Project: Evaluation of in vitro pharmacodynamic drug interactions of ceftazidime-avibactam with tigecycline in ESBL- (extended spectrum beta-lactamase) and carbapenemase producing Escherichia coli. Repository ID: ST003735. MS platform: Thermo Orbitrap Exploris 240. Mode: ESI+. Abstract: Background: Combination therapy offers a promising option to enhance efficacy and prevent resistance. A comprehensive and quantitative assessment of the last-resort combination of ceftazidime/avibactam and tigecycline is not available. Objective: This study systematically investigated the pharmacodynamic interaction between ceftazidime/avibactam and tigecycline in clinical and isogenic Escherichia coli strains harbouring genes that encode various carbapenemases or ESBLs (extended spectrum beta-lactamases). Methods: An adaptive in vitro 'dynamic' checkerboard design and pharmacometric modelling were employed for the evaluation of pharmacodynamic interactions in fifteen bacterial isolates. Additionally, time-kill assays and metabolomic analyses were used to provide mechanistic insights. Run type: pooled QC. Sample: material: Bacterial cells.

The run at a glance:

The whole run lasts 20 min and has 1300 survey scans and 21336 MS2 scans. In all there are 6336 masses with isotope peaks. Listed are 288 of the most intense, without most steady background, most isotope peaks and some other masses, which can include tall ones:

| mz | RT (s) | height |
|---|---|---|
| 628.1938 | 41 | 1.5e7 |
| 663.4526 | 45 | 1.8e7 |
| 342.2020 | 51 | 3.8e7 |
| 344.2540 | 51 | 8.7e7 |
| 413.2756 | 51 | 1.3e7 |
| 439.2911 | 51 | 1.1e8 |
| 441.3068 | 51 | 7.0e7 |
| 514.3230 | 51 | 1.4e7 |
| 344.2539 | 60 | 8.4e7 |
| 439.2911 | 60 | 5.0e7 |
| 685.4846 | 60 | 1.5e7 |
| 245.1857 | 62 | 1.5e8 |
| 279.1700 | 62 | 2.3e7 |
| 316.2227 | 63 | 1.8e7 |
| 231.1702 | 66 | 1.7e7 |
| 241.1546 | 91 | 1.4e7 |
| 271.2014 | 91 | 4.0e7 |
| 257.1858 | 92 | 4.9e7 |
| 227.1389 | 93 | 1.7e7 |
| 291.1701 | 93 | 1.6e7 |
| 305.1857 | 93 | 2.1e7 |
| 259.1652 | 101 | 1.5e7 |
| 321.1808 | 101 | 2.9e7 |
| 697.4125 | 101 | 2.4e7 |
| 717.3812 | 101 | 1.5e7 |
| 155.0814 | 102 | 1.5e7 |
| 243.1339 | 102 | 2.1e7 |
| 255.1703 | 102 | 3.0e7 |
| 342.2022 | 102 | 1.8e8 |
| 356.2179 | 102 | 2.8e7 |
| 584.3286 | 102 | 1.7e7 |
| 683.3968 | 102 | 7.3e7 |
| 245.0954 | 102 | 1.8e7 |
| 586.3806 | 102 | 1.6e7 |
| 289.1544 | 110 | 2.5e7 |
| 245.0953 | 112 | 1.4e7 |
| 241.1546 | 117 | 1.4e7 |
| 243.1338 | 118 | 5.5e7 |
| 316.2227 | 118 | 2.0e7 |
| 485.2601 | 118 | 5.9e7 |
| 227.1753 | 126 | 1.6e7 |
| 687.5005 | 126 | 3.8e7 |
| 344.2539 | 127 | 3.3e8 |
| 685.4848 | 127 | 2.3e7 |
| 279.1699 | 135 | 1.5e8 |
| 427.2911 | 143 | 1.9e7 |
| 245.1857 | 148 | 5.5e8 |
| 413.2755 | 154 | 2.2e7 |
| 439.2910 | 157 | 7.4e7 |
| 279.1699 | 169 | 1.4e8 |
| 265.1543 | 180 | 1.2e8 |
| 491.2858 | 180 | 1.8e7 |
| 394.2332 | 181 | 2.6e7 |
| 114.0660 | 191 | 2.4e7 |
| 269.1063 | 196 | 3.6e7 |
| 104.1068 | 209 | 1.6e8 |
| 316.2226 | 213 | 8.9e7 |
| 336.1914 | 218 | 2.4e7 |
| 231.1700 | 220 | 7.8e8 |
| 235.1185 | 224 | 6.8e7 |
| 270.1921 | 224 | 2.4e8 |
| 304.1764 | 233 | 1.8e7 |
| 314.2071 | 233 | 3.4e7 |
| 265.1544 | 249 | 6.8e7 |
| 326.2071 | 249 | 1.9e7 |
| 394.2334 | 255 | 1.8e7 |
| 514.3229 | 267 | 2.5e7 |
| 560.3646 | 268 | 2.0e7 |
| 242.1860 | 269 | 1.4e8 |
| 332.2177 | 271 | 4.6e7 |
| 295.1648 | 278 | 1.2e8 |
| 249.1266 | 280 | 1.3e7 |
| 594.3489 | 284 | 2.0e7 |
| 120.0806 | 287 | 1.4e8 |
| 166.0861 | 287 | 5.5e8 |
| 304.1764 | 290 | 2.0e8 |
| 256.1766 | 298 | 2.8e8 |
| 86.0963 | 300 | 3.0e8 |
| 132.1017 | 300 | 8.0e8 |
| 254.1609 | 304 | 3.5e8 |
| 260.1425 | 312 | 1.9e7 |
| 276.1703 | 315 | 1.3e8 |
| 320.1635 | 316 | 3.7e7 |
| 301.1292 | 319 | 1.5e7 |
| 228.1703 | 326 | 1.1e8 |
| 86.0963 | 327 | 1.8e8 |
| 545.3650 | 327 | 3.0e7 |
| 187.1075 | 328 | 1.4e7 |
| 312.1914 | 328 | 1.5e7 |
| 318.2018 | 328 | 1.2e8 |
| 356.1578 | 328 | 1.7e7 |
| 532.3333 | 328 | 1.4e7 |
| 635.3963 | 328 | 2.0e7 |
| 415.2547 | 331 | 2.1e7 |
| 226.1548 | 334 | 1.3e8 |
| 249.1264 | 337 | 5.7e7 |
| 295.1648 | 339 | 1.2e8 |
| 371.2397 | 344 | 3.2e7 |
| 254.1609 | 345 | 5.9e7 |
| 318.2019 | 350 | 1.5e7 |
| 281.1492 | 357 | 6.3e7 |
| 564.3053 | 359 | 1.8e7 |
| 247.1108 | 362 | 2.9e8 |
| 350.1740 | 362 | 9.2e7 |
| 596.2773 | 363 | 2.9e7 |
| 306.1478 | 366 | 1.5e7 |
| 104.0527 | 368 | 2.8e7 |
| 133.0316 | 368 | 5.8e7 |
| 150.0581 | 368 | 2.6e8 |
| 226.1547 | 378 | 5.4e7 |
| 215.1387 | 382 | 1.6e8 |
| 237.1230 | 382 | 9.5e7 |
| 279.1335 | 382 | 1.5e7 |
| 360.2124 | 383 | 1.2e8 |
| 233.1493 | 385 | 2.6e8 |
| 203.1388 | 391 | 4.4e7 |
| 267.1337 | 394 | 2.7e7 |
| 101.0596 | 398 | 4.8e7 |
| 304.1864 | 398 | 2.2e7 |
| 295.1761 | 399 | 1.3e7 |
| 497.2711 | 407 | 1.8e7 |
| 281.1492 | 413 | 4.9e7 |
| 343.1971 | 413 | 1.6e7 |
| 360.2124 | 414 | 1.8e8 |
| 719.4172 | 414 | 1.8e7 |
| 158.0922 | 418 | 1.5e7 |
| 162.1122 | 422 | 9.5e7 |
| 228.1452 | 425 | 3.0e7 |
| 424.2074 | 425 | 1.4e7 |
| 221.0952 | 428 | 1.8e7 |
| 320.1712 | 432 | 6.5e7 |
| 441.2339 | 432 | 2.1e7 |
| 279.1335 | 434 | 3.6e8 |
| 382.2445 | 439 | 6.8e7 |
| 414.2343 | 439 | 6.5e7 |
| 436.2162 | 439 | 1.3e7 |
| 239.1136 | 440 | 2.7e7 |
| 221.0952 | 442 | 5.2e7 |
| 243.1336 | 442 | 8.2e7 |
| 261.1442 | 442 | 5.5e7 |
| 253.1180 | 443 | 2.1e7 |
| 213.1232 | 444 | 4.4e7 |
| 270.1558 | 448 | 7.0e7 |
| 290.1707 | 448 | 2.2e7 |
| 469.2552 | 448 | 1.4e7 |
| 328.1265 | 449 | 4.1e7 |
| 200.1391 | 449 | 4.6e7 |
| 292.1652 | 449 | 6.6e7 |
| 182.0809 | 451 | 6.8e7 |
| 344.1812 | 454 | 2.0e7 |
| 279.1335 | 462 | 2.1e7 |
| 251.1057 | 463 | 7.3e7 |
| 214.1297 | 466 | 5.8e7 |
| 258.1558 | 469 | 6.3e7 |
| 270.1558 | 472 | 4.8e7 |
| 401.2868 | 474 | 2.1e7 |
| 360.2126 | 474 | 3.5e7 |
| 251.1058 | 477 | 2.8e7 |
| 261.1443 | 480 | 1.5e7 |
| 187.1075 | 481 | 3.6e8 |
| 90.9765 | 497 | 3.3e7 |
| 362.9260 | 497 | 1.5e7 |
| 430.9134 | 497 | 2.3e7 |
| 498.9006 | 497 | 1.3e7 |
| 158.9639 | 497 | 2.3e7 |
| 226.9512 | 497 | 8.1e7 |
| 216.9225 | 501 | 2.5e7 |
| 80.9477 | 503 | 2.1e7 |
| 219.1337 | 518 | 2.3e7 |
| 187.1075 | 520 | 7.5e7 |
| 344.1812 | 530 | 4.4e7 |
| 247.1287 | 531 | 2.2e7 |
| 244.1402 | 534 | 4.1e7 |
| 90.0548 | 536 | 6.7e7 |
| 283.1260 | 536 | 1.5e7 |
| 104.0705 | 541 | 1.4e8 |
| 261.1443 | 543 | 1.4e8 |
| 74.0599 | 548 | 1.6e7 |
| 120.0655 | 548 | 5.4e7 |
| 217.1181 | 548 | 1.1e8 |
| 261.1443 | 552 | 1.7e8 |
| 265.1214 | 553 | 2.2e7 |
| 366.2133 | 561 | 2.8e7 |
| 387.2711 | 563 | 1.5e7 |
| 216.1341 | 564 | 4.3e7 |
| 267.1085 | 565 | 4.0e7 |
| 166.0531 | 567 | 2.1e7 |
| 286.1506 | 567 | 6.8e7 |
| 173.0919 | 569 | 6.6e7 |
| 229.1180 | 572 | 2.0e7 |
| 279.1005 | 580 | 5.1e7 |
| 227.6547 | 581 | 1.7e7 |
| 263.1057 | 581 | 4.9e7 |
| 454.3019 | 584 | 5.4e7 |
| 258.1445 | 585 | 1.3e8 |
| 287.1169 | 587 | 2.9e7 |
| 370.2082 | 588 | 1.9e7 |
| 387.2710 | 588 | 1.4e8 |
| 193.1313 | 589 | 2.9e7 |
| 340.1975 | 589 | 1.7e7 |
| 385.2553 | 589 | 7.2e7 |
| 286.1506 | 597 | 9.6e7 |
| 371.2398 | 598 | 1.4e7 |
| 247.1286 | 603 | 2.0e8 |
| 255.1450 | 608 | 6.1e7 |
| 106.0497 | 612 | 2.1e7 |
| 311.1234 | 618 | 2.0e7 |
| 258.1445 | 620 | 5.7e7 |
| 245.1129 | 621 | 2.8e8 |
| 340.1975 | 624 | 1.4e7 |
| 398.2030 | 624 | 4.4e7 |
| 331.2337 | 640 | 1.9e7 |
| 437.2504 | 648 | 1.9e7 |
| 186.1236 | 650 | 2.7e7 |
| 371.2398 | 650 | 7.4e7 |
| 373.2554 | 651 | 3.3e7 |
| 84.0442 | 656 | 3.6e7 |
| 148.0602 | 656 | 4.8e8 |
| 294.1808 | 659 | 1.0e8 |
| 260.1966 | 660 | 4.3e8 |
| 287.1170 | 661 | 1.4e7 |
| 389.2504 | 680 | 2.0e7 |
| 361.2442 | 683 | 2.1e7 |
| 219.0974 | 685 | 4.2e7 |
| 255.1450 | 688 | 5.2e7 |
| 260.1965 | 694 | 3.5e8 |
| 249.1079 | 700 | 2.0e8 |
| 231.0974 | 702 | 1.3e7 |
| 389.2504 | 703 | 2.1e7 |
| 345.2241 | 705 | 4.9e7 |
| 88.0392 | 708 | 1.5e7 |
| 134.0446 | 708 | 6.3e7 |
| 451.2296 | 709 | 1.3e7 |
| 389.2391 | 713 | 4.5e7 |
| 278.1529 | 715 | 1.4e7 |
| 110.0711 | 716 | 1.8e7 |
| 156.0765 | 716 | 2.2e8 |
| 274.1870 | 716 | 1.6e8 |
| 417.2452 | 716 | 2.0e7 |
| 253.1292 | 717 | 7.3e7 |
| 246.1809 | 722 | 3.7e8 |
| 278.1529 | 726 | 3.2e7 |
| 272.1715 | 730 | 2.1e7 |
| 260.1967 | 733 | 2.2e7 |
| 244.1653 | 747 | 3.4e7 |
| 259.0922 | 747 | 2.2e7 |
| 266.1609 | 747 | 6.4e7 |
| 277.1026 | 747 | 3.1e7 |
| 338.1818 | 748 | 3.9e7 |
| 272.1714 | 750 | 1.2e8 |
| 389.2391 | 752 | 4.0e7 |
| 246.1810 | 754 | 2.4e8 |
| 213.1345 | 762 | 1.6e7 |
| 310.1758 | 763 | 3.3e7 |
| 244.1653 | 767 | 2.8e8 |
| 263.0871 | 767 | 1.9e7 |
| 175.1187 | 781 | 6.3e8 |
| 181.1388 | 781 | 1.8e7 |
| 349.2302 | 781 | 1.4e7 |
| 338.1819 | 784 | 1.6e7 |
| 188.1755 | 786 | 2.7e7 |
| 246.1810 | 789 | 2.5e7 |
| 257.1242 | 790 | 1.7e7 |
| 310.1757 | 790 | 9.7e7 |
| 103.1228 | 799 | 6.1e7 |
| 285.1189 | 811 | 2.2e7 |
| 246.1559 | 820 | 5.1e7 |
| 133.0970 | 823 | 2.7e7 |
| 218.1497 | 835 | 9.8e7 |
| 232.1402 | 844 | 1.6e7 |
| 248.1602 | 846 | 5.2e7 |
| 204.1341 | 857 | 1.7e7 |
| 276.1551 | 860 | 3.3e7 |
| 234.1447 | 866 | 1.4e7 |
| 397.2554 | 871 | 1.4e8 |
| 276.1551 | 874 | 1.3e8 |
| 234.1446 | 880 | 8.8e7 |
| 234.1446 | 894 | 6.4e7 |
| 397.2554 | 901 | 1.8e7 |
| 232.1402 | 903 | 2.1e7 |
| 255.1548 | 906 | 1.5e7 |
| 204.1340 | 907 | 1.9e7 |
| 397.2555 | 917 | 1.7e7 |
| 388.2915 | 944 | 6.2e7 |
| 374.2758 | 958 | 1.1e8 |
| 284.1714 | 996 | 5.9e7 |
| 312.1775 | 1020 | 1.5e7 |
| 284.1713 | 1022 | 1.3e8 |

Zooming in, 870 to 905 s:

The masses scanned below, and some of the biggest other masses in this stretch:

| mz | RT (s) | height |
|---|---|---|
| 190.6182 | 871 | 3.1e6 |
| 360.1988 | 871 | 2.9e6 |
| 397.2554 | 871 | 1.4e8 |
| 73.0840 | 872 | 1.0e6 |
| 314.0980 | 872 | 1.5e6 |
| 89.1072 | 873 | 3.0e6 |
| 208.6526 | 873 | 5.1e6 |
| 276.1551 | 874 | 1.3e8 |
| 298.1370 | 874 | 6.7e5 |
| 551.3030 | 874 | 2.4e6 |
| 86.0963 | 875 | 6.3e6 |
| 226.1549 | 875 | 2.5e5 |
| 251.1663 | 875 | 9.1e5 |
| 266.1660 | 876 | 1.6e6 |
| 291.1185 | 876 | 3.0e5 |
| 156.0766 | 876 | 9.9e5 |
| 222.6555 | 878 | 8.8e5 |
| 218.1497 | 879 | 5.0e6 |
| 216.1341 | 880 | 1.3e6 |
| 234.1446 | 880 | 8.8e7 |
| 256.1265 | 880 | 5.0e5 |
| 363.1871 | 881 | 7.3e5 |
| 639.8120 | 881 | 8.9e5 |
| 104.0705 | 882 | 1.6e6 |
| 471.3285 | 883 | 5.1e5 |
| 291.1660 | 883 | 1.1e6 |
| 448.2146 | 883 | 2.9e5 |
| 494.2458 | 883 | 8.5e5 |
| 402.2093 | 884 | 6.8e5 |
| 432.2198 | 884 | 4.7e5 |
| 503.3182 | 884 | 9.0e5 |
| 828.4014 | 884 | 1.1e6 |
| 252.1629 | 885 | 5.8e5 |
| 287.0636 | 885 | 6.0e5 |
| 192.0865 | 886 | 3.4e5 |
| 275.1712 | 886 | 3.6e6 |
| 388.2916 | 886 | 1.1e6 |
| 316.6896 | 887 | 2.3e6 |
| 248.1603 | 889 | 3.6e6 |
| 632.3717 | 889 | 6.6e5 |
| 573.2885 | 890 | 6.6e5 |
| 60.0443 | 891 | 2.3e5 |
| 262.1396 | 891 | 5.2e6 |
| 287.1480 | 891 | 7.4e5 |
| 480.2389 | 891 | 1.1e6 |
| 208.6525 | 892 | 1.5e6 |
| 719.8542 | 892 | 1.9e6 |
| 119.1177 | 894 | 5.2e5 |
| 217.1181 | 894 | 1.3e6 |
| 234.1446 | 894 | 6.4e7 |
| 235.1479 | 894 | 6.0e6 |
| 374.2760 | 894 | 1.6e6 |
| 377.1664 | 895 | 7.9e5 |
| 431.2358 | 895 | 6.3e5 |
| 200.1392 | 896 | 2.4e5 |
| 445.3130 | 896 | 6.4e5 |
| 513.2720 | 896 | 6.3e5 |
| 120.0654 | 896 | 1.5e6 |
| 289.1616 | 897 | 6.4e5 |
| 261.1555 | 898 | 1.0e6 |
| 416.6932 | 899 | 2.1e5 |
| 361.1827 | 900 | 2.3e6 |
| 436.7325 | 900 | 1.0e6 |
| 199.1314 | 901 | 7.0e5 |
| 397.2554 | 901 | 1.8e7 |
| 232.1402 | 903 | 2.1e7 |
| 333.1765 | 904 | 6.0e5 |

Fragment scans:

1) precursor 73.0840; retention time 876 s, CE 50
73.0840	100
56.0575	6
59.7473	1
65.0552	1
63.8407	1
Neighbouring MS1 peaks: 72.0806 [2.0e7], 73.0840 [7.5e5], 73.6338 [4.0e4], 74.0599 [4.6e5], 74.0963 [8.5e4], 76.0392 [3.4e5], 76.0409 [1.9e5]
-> Precursor loses NH3 to 56.0575. The ion is C4H10N+. What was isolated is the M+1 isotope of that ion.

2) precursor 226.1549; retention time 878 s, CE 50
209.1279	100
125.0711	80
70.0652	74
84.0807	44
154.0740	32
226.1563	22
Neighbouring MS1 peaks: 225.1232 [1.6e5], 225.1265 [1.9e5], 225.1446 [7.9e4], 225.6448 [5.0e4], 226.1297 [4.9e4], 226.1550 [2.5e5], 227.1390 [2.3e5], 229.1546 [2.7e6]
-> C11H20N3O2+; most likely C11H19N3O2 as [M+H]+. No structure assigned. Confidence 0.82. Likely class: Carboxylic acids and derivatives.

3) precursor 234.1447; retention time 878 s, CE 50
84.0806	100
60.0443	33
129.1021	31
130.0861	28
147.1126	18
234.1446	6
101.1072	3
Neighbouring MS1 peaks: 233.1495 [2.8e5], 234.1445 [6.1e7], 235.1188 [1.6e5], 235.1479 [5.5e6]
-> Assigned product ions: 147.1126 C6H15N2O2+, 130.0861 C6H12NO2+, 129.1021 C6H13N2O+, 84.0806 C5H10N+, 60.0443 C2H6NO+. Likely Seryl-lysine, NCCCCC(NC(=O)C(N)CO)C(=O)O or a close isomer (C9H19N3O4, [M+H]+). Confidence 0.78.

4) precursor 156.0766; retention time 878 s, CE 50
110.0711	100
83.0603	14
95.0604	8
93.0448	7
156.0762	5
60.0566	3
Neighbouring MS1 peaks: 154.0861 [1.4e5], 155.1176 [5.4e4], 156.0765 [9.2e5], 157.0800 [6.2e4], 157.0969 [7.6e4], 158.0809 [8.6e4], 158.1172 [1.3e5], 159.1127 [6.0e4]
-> Fragment formulas: 110.0711 C5H8N3+, 83.0603 C4H7N2+. histidine, C6H9N3O2, [M+H]+, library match (level 2). SMILES NC(Cc1cnc[nH]1)C(=O)O Isomers are not excluded.

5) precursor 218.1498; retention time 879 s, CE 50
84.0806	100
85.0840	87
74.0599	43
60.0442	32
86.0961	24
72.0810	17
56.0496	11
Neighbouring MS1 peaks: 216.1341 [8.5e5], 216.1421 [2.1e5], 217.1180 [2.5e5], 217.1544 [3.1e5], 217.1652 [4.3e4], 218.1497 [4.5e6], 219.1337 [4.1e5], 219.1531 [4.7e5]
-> The ion is C9H20N3O3+. Confidence 1.00.

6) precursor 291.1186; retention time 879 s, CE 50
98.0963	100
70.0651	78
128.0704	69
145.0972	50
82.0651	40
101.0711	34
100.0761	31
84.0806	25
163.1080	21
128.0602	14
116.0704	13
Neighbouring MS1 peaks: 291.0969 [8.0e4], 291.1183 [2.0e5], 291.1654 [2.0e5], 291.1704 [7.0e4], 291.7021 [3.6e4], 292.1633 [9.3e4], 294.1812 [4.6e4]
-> Low-mass fragments fit 145.0972 C6H13N2O2+, 128.0704 C6H10NO2+, 98.0963 C6H12N+, 82.0651 C5H8N+, 70.0651 C4H8N+. Possible markers: 70.0651 (proline immonium). Ranked ion formulas (unconfirmed): C11H19N2O7+, score 0.90. The first would be C11H18N2O7 as [M+H]+. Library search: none. The spectrum may be mixed.

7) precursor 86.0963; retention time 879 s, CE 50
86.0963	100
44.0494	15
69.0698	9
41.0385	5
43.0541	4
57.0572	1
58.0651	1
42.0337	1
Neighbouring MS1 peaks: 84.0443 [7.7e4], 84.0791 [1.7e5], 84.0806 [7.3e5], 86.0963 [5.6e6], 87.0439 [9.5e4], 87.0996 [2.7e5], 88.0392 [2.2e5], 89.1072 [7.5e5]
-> The ion is C5H12N+. Possibly formed in the source. Confidence 1.00.

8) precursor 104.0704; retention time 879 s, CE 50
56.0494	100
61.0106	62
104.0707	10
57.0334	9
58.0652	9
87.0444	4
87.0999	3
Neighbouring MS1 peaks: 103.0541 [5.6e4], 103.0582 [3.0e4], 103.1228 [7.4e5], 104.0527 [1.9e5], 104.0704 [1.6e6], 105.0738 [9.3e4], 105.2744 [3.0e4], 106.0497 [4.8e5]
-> The ion is C4H10NO2+. Possibly formed in the source. Confidence 1.00.

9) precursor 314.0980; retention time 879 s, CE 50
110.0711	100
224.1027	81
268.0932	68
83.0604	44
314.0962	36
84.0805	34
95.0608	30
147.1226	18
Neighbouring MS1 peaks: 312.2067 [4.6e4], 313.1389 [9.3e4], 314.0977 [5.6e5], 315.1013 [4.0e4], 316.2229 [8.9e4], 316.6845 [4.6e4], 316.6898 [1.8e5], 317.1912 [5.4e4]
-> Fragment formulas: 268.0932 C11H14N3O5+, 224.1027 C10H14N3O3+, 110.0711 C5H8N3+, 95.0608 C5H7N2+, 84.0805 C5H10N+, 83.0604 C4H7N2+. C12H16N3O7+; most likely C12H15N3O7 as [M+H]+. No structure assigned. Confidence 0.78.

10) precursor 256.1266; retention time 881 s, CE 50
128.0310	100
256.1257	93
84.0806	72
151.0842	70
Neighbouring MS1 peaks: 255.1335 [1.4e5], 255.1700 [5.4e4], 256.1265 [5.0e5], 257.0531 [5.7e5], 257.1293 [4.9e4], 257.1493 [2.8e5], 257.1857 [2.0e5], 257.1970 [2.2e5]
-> Elutes with scan 3, and the two masses fit one molecule, C9H19N3O4, as [M+H]+ there and [M+Na]+ here. Likely Seryl-lysine, NCCCCC(NC(=O)C(N)CO)C(=O)O or a close isomer (C9H19N3O4, [M+Na]+). This ion alone may not settle the call. Confidence 0.73.

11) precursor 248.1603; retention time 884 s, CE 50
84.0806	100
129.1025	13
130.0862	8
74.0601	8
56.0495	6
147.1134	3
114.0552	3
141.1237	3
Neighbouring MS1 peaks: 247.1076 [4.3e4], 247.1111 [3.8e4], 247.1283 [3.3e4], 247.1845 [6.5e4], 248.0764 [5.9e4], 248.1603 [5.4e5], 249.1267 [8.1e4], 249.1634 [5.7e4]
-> Fragments: 130.0862 C6H12NO2+, 129.1025 C6H13N2O+, 84.0806 C5H10N+, 74.0601 C3H8NO+, 56.0495 C3H6N+. Likely Thr-Lys, CC(O)C(N)C(=O)NC(CCCCN)C(=O)O or a close isomer (C10H21N3O4, [M+H]+). Confidence 0.72. Likely class: Carboxylic acids and derivatives.

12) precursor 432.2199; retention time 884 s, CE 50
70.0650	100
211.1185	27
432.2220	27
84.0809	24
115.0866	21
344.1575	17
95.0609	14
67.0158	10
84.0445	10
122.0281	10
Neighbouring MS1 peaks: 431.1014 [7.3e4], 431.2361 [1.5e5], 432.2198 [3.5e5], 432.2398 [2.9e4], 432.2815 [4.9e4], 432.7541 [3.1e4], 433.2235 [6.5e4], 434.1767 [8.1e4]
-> Fragments: 211.1185 C9H15N4O2+, 84.0809 C5H10N+, 70.0650 C4H8N+. Best ion formula, uncertain: C16H30N7O7+. Confidence 0.68.

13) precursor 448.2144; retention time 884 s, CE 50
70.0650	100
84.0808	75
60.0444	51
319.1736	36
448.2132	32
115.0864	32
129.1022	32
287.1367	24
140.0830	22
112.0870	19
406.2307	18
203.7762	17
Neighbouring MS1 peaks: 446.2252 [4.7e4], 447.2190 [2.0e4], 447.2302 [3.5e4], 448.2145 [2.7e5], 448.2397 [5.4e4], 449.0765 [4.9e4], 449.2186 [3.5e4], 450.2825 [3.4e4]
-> Best ion formula, uncertain: C16H30N7O8+. Confidence 0.61.

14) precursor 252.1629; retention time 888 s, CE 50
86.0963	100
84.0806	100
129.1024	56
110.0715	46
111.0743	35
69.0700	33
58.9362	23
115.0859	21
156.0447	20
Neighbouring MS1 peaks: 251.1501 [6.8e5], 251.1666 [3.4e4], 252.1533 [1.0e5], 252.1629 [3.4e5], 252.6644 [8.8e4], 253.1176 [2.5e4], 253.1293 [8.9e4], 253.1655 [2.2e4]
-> Low-mass fragments fit 86.0963 C5H12N+. Possible markers: 86.0963 (leucine or isoleucine immonium). No confident formula. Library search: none.

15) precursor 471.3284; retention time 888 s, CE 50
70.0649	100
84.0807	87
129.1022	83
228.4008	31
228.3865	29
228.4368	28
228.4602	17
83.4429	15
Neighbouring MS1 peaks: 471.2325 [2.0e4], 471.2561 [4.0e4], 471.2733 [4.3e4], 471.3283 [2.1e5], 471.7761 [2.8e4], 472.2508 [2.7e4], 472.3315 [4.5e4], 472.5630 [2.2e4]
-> The ion is C22H43N6O5+. Confidence 1.00.

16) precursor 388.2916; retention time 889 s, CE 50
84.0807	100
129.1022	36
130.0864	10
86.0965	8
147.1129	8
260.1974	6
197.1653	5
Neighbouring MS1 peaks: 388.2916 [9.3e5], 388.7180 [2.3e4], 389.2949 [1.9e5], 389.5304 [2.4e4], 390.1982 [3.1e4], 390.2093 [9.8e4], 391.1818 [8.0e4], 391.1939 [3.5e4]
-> C18H38N5O4+; most likely C18H37N5O4 as [M+H]+. No structure assigned. Confidence 0.99.
Possible structures for C18H37N5O4 [M+H]+ (probability): lysylleucyllysine, CC(C)CC(NC(=O)C(N)CCCCN)C(=O)NC(CCCCN)C(=O)O, p=13% | leucyllysyllysine, CC(C)CC(N)C(=O)NC(CCCCN)C(=O)NC(CCCCN)C(=O)O, p=4% | lysylisoleucyllysine, CCC(C)C(NC(=O)C(N)CCCCN)C(=O)NC(CCCCN)C(=O)O, p=4% | other, p=79%

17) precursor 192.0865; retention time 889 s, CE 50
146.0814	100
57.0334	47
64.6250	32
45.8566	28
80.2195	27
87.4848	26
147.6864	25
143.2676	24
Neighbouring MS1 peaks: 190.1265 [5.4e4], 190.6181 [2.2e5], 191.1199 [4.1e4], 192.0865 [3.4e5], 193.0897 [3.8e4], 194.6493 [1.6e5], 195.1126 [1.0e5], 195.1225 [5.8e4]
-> Precursor loses CH2O2 to 146.0814. Fragment formulas: 146.0814 C6H12NO3+, 57.0334 C3H5O+. The ion is C7H14NO5+. Much of the strong signal is not assigned to this ion.

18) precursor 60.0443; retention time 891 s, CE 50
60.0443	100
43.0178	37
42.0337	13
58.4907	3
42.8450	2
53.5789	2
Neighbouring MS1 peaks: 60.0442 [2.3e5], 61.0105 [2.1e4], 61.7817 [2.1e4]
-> Precursor loses NH3 to 43.0178, H2O to 42.0337. The ion is C2H6NO+. Possibly formed in the source. Confidence 1.00.

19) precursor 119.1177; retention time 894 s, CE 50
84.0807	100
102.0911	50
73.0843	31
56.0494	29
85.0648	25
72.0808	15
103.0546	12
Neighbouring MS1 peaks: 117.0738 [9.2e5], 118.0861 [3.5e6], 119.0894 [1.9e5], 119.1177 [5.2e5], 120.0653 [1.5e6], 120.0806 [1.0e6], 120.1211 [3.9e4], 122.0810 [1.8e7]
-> Precursor loses NH3 to 102.0911, H2O + NH3 to 84.0807. Assigned product ions: 102.0911 C5H12NO+, 84.0807 C5H10N+, 72.0808 C4H10N+, 56.0494 C3H6N+. C5H15N2O+; most likely C5H14N2O as [M+H]+. No structure assigned. Confidence 0.82.
Possible structures for C5H14N2O [M+H]+ (probability): 3-Hydroxycadaverine, NCCC(O)CCN, p=10% | 1,4-diaminopentan-3-ol, CC(N)C(O)CCN, p=4% | other, p=86%

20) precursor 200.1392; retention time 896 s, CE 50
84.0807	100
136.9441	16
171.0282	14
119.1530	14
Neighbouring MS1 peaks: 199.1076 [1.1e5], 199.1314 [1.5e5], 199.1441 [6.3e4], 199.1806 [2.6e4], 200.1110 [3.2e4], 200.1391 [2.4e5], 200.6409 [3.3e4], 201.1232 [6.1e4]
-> Best ion formula, uncertain: C9H18N3O2+. Confidence 0.73.

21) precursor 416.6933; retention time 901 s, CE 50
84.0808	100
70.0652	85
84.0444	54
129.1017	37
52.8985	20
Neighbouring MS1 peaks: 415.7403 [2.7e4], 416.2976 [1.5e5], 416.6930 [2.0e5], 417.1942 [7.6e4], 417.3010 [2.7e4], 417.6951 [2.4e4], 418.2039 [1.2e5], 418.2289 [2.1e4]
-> Low-mass fragments fit 129.1017 C6H13N2O+, 84.0808 C5H10N+, 84.0444 C4H6NO+, 70.0652 C4H8N+. Possible markers: 84.0808 (lysine or pipecolate immonium), 84.0444 (glutamate or glutamine fragment), 70.0652 (proline immonium). No confident formula. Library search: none.

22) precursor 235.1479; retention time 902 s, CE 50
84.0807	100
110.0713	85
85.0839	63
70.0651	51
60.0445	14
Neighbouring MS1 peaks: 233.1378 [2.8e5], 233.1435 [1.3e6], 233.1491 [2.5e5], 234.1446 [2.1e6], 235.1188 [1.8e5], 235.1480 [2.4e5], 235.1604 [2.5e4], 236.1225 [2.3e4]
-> C9H20N3O4+; most likely C9H19N3O4 as [M+H]+. No structure assigned. Confidence 0.91. Likely class: Carboxylic acids and derivatives. What was isolated is the M+1 isotope of that ion.

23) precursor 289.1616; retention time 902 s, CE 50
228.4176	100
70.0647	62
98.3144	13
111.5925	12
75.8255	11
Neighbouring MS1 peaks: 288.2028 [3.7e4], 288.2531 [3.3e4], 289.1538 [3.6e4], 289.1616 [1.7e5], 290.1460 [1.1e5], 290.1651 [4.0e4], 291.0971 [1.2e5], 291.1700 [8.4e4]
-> The ion is C10H21N6O4+. A better scan would help confirm this. Much of the strong signal is not assigned to this ion.

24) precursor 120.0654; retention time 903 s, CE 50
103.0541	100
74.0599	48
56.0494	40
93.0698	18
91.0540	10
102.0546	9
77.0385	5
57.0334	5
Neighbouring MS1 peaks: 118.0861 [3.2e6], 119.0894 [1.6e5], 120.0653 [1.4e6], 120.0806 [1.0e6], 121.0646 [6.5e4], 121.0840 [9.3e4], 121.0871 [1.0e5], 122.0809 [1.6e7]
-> Precursor loses CH2O2 to 74.0599, CH2O2 + H2O to 56.0494. The ion is C4H10NO3+.

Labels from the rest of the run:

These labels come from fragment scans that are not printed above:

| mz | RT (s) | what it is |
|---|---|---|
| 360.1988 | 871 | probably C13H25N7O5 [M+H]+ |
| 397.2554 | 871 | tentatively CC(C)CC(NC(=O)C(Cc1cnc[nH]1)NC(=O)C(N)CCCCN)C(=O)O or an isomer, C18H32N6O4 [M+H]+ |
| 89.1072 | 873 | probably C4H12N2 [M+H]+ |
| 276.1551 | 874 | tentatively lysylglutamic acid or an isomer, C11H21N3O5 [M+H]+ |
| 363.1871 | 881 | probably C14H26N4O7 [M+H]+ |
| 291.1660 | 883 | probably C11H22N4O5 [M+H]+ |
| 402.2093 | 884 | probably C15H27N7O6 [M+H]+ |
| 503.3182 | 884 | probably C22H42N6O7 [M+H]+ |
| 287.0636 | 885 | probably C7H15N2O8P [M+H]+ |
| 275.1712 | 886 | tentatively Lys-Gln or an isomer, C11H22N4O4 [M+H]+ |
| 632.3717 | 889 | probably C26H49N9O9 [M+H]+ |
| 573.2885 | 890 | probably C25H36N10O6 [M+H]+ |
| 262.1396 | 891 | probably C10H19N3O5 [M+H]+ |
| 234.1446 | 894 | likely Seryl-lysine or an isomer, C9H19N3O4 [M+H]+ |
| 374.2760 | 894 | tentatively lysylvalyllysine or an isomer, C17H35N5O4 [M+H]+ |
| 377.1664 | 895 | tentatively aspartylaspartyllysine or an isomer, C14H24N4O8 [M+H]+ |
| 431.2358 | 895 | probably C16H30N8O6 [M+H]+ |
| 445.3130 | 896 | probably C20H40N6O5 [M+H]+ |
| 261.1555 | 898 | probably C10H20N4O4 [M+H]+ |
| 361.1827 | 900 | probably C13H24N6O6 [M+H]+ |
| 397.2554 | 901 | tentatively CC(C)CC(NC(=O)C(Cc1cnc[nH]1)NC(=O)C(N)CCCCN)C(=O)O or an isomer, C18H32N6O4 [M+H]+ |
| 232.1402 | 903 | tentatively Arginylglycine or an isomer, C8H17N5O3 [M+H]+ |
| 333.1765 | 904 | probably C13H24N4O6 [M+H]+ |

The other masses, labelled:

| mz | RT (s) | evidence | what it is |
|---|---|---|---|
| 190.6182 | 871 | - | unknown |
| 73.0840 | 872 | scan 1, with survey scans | probably an isotope peak of 72.0806 |
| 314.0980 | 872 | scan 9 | probably C12H15N3O7 [M+H]+ |
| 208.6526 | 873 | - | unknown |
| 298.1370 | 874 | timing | probably [M+Na]+ of the molecule that gives 276.1551 (tentatively lysylglutamic acid or an isomer) |
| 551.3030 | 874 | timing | probably [2M+H]+ of the molecule that gives 276.1551 (tentatively lysylglutamic acid or an isomer) |
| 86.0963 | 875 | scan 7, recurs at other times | C5H12N+ (perhaps background, or a peak's tail) |
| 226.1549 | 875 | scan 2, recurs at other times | probably C11H19N3O2 [M+H]+ (perhaps background, or a peak's tail) |
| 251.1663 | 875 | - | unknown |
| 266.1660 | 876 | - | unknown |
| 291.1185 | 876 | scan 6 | unknown |
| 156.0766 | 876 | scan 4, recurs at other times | putatively histidine, C6H9N3O2 [M+H]+ (perhaps background, or a peak's tail) |
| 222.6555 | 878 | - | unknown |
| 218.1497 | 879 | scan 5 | C9H20N3O3+ |
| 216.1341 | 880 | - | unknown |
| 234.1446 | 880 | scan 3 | likely Seryl-lysine or an isomer, C9H19N3O4 [M+H]+ |
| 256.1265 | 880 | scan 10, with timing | probably [M+Na]+ of the molecule that gives 234.1446 (likely Seryl-lysine or an isomer) |
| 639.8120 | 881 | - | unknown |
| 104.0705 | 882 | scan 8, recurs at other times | C4H10NO2+ (perhaps background, or a peak's tail) |
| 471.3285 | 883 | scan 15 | C22H43N6O5+ |
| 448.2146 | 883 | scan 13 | tentatively C16H30N7O8+ |
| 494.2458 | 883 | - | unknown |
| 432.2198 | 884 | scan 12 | tentatively C16H30N7O7+ |
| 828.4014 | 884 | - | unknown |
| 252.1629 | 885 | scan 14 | unknown |
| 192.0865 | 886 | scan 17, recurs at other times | probably C7H14NO5+ (the spectrum may be mixed) (perhaps background, or a peak's tail) |
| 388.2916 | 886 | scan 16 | probably C18H37N5O4 [M+H]+ |
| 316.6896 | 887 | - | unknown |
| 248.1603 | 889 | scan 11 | likely Thr-Lys or an isomer, C10H21N3O4 [M+H]+ |
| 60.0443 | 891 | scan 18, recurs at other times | C2H6NO+ (perhaps background, or a peak's tail) |
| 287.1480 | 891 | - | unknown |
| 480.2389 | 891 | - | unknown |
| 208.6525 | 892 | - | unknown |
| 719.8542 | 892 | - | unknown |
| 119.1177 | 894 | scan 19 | probably C5H14N2O [M+H]+ |
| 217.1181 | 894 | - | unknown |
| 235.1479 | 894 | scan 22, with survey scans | probably an isotope peak of 234.1446 |
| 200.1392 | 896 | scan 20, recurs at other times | tentatively C9H18N3O2+ (perhaps background, or a peak's tail) |
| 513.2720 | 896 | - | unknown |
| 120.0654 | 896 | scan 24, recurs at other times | probably C4H10NO3+ (perhaps background, or a peak's tail) |
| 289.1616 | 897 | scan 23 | probably C10H21N6O4+ (the spectrum may be mixed) |
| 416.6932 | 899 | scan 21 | unknown |
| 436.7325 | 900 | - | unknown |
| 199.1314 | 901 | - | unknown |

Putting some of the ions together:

- At 874 s, 3 masses probably come from one molecule, tentatively lysylglutamic acid or an isomer (C11H21N3O5): 276.1551 [M+H]+, 298.1370 [M+Na]+ and 551.3030 [2M+H]+.
- At 880 s, 2 masses probably come from one molecule, likely Seryl-lysine or an isomer (C9H19N3O4): 234.1446 [M+H]+ and 256.1265 [M+Na]+.